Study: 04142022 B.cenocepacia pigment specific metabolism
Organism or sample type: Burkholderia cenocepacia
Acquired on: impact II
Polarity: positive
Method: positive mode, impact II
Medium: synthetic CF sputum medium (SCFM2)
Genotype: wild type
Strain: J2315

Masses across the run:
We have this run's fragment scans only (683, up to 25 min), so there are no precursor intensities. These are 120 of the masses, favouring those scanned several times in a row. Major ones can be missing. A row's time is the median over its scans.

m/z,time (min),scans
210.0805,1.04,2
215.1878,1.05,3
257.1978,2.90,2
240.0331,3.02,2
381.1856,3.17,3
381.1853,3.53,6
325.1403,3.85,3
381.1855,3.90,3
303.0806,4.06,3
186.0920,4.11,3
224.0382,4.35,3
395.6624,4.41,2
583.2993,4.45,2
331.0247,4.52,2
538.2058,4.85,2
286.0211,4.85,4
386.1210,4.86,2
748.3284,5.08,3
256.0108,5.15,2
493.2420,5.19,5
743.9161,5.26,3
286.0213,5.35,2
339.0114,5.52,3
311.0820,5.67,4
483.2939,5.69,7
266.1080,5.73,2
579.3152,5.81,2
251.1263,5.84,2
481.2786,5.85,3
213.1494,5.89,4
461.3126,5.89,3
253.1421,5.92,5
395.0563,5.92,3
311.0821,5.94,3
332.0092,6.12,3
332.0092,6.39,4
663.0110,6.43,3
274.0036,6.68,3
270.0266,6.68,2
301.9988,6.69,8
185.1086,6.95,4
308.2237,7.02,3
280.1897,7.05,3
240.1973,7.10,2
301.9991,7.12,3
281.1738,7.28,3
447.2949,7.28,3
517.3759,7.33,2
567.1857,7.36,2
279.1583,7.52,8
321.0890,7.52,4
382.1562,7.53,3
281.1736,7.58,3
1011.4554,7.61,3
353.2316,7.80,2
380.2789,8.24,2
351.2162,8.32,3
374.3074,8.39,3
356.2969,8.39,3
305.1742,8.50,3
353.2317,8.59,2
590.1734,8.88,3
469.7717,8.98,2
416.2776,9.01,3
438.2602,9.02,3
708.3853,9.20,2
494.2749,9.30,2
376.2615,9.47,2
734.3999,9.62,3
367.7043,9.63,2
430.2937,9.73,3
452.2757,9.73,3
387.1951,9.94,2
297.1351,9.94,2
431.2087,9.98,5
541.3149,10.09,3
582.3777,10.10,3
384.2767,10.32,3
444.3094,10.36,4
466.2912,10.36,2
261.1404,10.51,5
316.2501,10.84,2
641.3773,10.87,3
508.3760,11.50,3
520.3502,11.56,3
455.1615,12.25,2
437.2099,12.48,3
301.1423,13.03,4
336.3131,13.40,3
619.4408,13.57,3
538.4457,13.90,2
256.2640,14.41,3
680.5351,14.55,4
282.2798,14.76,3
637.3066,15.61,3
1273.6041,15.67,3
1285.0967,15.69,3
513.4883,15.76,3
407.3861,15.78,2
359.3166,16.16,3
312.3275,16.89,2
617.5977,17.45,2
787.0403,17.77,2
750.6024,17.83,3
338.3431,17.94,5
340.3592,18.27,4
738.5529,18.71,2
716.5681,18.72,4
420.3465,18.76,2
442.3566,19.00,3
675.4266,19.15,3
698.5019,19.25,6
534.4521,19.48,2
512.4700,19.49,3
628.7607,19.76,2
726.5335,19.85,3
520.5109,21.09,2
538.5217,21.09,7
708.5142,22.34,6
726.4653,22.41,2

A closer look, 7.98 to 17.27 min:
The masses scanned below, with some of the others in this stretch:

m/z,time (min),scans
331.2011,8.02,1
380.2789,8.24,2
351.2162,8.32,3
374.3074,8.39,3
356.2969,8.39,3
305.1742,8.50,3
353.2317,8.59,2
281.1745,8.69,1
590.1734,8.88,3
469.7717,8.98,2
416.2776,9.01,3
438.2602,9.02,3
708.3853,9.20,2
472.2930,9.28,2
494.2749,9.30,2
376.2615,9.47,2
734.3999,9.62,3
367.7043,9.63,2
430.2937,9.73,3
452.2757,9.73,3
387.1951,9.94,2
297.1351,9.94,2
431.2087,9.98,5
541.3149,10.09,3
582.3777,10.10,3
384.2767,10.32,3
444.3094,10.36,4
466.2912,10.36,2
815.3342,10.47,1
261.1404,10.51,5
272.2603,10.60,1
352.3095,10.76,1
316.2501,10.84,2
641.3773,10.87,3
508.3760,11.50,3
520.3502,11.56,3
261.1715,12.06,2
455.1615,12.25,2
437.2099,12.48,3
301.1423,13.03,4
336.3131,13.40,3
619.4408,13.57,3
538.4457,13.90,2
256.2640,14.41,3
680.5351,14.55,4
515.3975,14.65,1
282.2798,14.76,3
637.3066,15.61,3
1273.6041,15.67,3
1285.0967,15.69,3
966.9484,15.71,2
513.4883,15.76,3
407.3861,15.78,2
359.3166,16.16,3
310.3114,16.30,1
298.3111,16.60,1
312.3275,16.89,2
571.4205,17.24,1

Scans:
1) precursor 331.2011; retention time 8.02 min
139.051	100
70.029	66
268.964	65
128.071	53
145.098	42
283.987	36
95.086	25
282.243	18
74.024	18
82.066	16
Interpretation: Small ions: 95.086 C7H11+, 82.066 C5H8N+, 74.024 C2H4NO2+, 70.029 C3H4NO+.

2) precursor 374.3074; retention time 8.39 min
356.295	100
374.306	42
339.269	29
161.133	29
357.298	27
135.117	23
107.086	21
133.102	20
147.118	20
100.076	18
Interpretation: Level 3: related to the [M+H-H2O]+ ion of ChenoDeoxyCholic acid, CC(CCC(=O)O)C1CCC2C3C(O)CC4CC(O)CCC4(C)C3CCC12C, with +HN -O (-0.9840 Da). That gives C24H40NO2+. Most simply O replaced by NH (such as acid to amide), position undetermined. The formula is firmer than the structure.
Assigned peaks:
100.076: C5H10NO+
107.086: C8H11+
133.102: C10H13+
135.117: C10H15+
147.118: C11H15+
161.133: C12H17+
339.269: C24H35O+
356.295: C24H38NO+
374.306: precursor

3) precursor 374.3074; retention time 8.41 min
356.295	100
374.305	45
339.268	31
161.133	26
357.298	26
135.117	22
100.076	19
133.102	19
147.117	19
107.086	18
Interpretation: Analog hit: ChenoDeoxyCholic acid | CC(CCC(=O)O)C1CCC2C3C(O)CC4CC(O)CCC4(C)C3CCC12C | [M+H-H2O]+ | delta -0.9840 | +HN -O. Ion formula C24H40NO2+. Suggests O replaced by NH (such as acid to amide). The formula is firmer than the structure.
Assigned peaks:
107.086: C8H11+
133.102: C10H13+
135.117: C10H15+
147.117: C11H15+
161.133: C12H17+
339.268: C24H35O+
356.295: C24H38NO+
374.305: precursor

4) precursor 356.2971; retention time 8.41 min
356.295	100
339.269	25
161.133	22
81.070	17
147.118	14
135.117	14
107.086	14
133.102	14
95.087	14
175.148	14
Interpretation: Composition C24H38NO+; not identified further. Confidence 0.99.
Assigned peaks:
81.070: C6H9+
95.087: C7H11+
107.086: C8H11+
133.102: C10H13+
135.117: C10H15+
147.118: C11H15+
161.133: C12H17+
175.148: C13H19+
339.269: C24H35O+
356.295: precursor

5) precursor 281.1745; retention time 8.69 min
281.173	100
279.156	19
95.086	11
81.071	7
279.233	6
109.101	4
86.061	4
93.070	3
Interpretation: Ion C14H26NaO4+, likely [M+Na]+ of C14H26O4; structure open.

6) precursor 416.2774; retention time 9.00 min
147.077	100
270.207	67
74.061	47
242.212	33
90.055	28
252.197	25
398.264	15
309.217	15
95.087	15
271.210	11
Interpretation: Ion C20H38N3O6+, likely [M+H]+ of C20H37N3O6; structure open. Confidence 0.99.
Assigned peaks:
74.061: C3H8NO+
90.055: C3H8NO2+
95.087: C7H11+
147.077: C5H11N2O3+
242.212: C14H28NO2+
252.197: C15H26NO2+
270.207: C15H28NO3+
309.217: C17H29N2O3+
398.264: C20H36N3O5+

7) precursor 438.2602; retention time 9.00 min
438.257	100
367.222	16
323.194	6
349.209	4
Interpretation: Comes out with scan 6, and the two masses fit one molecule, C20H37N3O6, as [M+H]+ there and [M+Na]+ here. So this ion is probably C20H37N3NaO6+.
Assigned peaks:
323.194: C15H28N2NaO4+
349.209: C17H30N2NaO4+
438.257: precursor

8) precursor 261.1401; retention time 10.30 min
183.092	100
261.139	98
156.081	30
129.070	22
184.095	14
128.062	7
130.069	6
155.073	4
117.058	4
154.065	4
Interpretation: [M+H]+ of C18H16N2; a weak lead is 2,5-dibenzylpyrazine, c1ccc(Cc2cnc(Cc3ccccc3)cn2)cc1 or something close to it. Confidence 0.58.
Candidates for C18H16N2 [M+H]+, with the chance of each:
0.37 2,5-dibenzylpyrazine, c1ccc(Cc2cnc(Cc3ccccc3)cn2)cc1
0.04 4,6-dibenzylpyrimidine, c1ccc(Cc2cc(Cc3ccccc3)ncn2)cc1
0.59 other
Assigned peaks:
129.070: C10H9+
156.081: C11H10N+
183.092: C12H11N2+
261.139: precursor

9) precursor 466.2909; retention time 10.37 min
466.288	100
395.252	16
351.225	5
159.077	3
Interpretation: Ion C22H41N3NaO6+, likely [M+Na]+ of C22H41N3O6; structure open. This scan alone may not settle the call. Confidence 0.89.
Assigned peaks:
159.077: C6H11N2O3+
351.225: C17H32N2NaO4+
466.288: precursor

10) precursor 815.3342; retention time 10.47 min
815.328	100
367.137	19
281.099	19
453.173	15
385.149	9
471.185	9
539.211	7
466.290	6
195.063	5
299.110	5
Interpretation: Likely CC(O)CC(=O)OC(C)CC(=O)OC(C)CC(=O)OC(C)CC(=O)OC(C)CC(=O)OC(C)CC(=O)OC(C)CC(=O)OC(C)CC(=O)OC(C)CC(=O)O (C36H56O19, [M+Na]+). Confidence 0.79.
Candidates for C36H56O19 [M+Na]+, with the chance of each:
0.79 CC(O)CC(=O)OC(C)CC(=O)OC(C)CC(=O)OC(C)CC(=O)OC(C)CC(=O)OC(C)CC(=O)OC(C)CC(=O)OC(C)CC(=O)OC(C)CC(=O)O
0.21 other
Assigned peaks:
195.063: C8H12NaO4+
815.328: precursor

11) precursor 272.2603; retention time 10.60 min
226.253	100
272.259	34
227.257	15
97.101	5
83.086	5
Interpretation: [M+H]+ of C16H33NO2; a weak lead is 2-aminohexadecanoic acid, CCCCCCCCCCCCCCC(N)C(=O)O or something close to it. Confidence 0.53.
Assigned peaks:
83.086: C6H11+
97.101: C7H13+
226.253: C15H32N+
272.259: precursor

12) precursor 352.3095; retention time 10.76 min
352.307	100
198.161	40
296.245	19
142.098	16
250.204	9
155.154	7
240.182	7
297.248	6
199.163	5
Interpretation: [M+H]+ of C19H37N5O; best candidate, uncertain: 4,6-bis(dibutylamino)-1H-1,3,5-triazin-2-one, CCCCN(CCCC)c1nc(N(CCCC)CCCC)[nH]c(=O)n1. Confidence 0.55.
Candidates for C19H37N5O [M+H]+, with the chance of each:
0.55 4,6-bis(dibutylamino)-1H-1,3,5-triazin-2-one, CCCCN(CCCC)c1nc(N(CCCC)CCCC)[nH]c(=O)n1
0.45 other
Assigned peaks:
142.098: C6H12N3O+
155.154: C9H19N2+
198.161: C10H20N3O+
240.182: C11H22N5O+
250.204: C13H24N5+
296.245: C15H30N5O+
352.307: precursor

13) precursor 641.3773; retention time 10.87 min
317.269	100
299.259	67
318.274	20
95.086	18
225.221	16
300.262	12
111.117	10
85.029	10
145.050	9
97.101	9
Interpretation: Tentative composition C30H57O14+.
Assigned peaks:
85.029: C4H5O2+
95.086: C7H11+
97.101: C7H13+
111.117: C8H15+
145.050: C6H9O4+
225.221: C15H29O+
299.259: C18H35O3+
317.269: C18H37O4+

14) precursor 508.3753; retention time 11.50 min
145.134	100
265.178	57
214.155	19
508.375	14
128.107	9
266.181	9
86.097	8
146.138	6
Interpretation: Tentative formulas, best first: C28H50N3O5+ 0.15. Small ions: 86.097 C5H12N+.

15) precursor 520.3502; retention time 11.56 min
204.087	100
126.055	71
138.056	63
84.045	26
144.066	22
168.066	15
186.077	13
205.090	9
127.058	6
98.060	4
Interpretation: Small ions: 144.066 C6H10NO3+, 84.045 C4H6NO+. Possible markers: 84.045 (glutamate or glutamine fragment).

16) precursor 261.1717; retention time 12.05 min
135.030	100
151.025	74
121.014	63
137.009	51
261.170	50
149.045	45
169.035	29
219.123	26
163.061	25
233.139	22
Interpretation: Neutral losses: C2H4 to 233.139, C3H6 to 219.123.

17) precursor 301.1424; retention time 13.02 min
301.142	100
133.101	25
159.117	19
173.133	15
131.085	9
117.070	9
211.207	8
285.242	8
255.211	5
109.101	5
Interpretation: Ion C16H22NaO4+, likely [M+Na]+ of C16H22O4; structure open. Confidence 0.73.
Assigned peaks:
109.101: C8H13+
117.070: C9H9+
131.085: C10H11+
133.101: C10H13+
159.117: C12H15+
173.133: C13H17+
301.142: precursor

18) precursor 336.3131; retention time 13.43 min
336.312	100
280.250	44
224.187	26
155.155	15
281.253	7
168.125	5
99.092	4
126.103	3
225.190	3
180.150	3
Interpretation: [M+H]+ of C19H37N5; best candidate, uncertain: 2-N,2-N,4-N,4-N-tetrabutyl-1,3,5-triazine-2,4-diamine, CCCCN(CCCC)c1ncnc(N(CCCC)CCCC)n1. Confidence 0.60.
Candidates for C19H37N5 [M+H]+, with the chance of each:
0.60 2-N,2-N,4-N,4-N-tetrabutyl-1,3,5-triazine-2,4-diamine, CCCCN(CCCC)c1ncnc(N(CCCC)CCCC)n1
0.03 CC(C)CN(CC(C)C)c1ncnc(N(CC(C)C)CC(C)C)n1 (in silico)
0.37 other
Assigned peaks:
99.092: C5H11N2+
126.103: C6H12N3+
155.155: C9H19N2+
168.125: C7H14N5+
180.150: C10H18N3+
224.187: C11H22N5+
280.250: C15H30N5+
336.312: precursor

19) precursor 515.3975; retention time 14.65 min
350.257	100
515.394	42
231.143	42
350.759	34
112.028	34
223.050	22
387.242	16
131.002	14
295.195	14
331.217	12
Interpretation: Unassigned.

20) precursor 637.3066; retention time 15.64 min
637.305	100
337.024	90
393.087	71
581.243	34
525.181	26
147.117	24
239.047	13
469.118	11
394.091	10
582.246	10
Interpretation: Tentative composition C33H51O8P2+. Confidence 0.58.
Assigned peaks:
147.117: C11H15+
239.047: C11H12O4P+
337.024: C11H15O8P2+
393.087: C15H23O8P2+
469.118: C21H27O8P2+
525.181: C25H35O8P2+
581.243: C29H43O8P2+
637.305: precursor

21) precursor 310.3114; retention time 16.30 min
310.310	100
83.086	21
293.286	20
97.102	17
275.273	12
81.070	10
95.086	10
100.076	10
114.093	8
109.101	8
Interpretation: Ion C20H40NO+, likely [M+H]+ of C20H39NO; structure open. Confidence 0.83.
Assigned peaks:
81.070: C6H9+
83.086: C6H11+
95.086: C7H11+
97.102: C7H13+
100.076: C5H10NO+
109.101: C8H13+
114.093: C6H12NO+
275.273: C20H35+
293.286: C20H37O+
310.310: precursor

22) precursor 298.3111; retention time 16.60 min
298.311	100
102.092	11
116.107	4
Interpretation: Ion C19H40NO+, likely [M+H]+ of C19H39NO; structure open. Confidence 0.94. Class: Fatty Acyls.
Assigned peaks:
102.092: C5H12NO+
116.107: C6H14NO+
298.311: precursor

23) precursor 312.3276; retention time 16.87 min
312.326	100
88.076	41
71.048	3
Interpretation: Ion C20H42NO+, likely [M+H]+ of C20H41NO; structure open. Confidence 0.97.
Candidates for C20H41NO [M+H]+, with the chance of each:
0.46 N-hexadecylbutanamide, CCCCCCCCCCCCCCCCNC(=O)CCC
0.54 other
Assigned peaks:
71.048: C4H7O+
88.076: C4H10NO+
312.326: precursor

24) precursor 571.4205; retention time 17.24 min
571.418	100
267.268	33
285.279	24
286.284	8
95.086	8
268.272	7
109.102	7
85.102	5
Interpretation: Small ions: 109.102 C8H13+, 95.086 C7H11+, 85.102 C6H13+.

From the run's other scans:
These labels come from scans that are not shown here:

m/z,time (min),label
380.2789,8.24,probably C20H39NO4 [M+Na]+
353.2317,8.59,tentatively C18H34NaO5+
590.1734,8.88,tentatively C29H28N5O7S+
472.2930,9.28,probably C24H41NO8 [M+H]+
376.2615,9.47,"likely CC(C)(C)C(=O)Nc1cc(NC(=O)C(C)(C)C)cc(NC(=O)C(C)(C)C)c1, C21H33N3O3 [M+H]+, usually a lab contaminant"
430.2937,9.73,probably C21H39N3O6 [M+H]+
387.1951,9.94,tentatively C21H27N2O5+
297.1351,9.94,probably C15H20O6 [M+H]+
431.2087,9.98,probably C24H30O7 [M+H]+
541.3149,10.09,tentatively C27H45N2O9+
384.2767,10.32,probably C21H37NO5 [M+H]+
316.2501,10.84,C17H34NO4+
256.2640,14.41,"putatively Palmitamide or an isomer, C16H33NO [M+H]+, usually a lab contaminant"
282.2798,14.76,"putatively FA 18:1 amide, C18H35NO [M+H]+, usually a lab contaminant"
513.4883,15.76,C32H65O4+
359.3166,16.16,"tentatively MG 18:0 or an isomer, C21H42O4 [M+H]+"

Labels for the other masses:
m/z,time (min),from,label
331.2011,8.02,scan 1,unassigned
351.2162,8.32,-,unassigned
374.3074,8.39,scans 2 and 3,C24H40NO2+
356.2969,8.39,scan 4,C24H38NO+
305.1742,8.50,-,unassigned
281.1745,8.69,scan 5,probably C14H26O4 [M+Na]+
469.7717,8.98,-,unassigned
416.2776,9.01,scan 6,probably C20H37N3O6 [M+H]+
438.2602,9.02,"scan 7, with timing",probably [M+Na]+ of the molecule that gives 416.2776 (C20H37N3O6)
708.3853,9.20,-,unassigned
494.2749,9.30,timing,probably [M+Na]+ of the molecule that gives 472.2930 (C24H41NO8)
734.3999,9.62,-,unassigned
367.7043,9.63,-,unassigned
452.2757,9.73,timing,probably [M+Na]+ of the molecule that gives 430.2937 (C21H39N3O6)
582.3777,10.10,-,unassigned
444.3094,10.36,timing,probably [M+H]+ of the molecule that gives 466.2912 (C22H41N3O6)
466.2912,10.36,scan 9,probably C22H41N3O6 [M+Na]+
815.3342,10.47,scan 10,"likely CC(O)CC(=O)OC(C)CC(=O)OC(C)CC(=O)OC(C)CC(=O)OC(C)CC(=O)OC(C)CC(=O)OC(C)CC(=O)OC(C)CC(=O)OC(C)CC(=O)O, C36H56O19 [M+Na]+, usually a lab contaminant"
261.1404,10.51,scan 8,"tentatively 2,5-dibenzylpyrazine or an isomer, C18H16N2 [M+H]+"
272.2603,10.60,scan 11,"tentatively 2-aminohexadecanoic acid or an isomer, C16H33NO2 [M+H]+"
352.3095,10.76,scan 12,"tentatively 4,6-bis(dibutylamino)-1H-1,3,5-triazin-2-one, C19H37N5O [M+H]+"
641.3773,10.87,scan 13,tentatively C30H57O14+
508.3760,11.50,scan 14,unassigned
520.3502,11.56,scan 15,unassigned
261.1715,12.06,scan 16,unassigned
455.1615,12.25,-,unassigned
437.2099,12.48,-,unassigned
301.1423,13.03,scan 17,probably C16H22O4 [M+Na]+
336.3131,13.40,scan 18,"tentatively 2-N,2-N,4-N,4-N-tetrabutyl-1,3,5-triazine-2,4-diamine, C19H37N5 [M+H]+, usually a lab contaminant"
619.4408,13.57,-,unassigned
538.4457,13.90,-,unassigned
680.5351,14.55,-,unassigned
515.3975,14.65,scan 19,unassigned
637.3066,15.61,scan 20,tentatively C33H51O8P2+
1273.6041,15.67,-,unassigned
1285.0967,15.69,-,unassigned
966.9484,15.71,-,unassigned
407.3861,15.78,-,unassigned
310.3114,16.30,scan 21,probably C20H39NO [M+H]+
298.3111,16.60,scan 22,probably C19H39NO [M+H]+
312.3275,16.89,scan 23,probably C20H41NO [M+H]+
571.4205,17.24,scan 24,unassigned

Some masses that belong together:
- At 9.01 min, 2 masses probably come from one molecule, C20H37N3O6: 416.2776 [M+H]+ and 438.2602 [M+Na]+.
- At 9.28 min, 2 masses probably come from one molecule, C24H41NO8: 472.2930 [M+H]+ and 494.2749 [M+Na]+.
- At 9.73 min, 2 masses probably come from one molecule, C21H39N3O6: 430.2937 [M+H]+ and 452.2757 [M+Na]+.
- At 10.36 min, 2 masses probably come from one molecule, C22H41N3O6: 466.2912 [M+Na]+ and 444.3094 [M+H]+.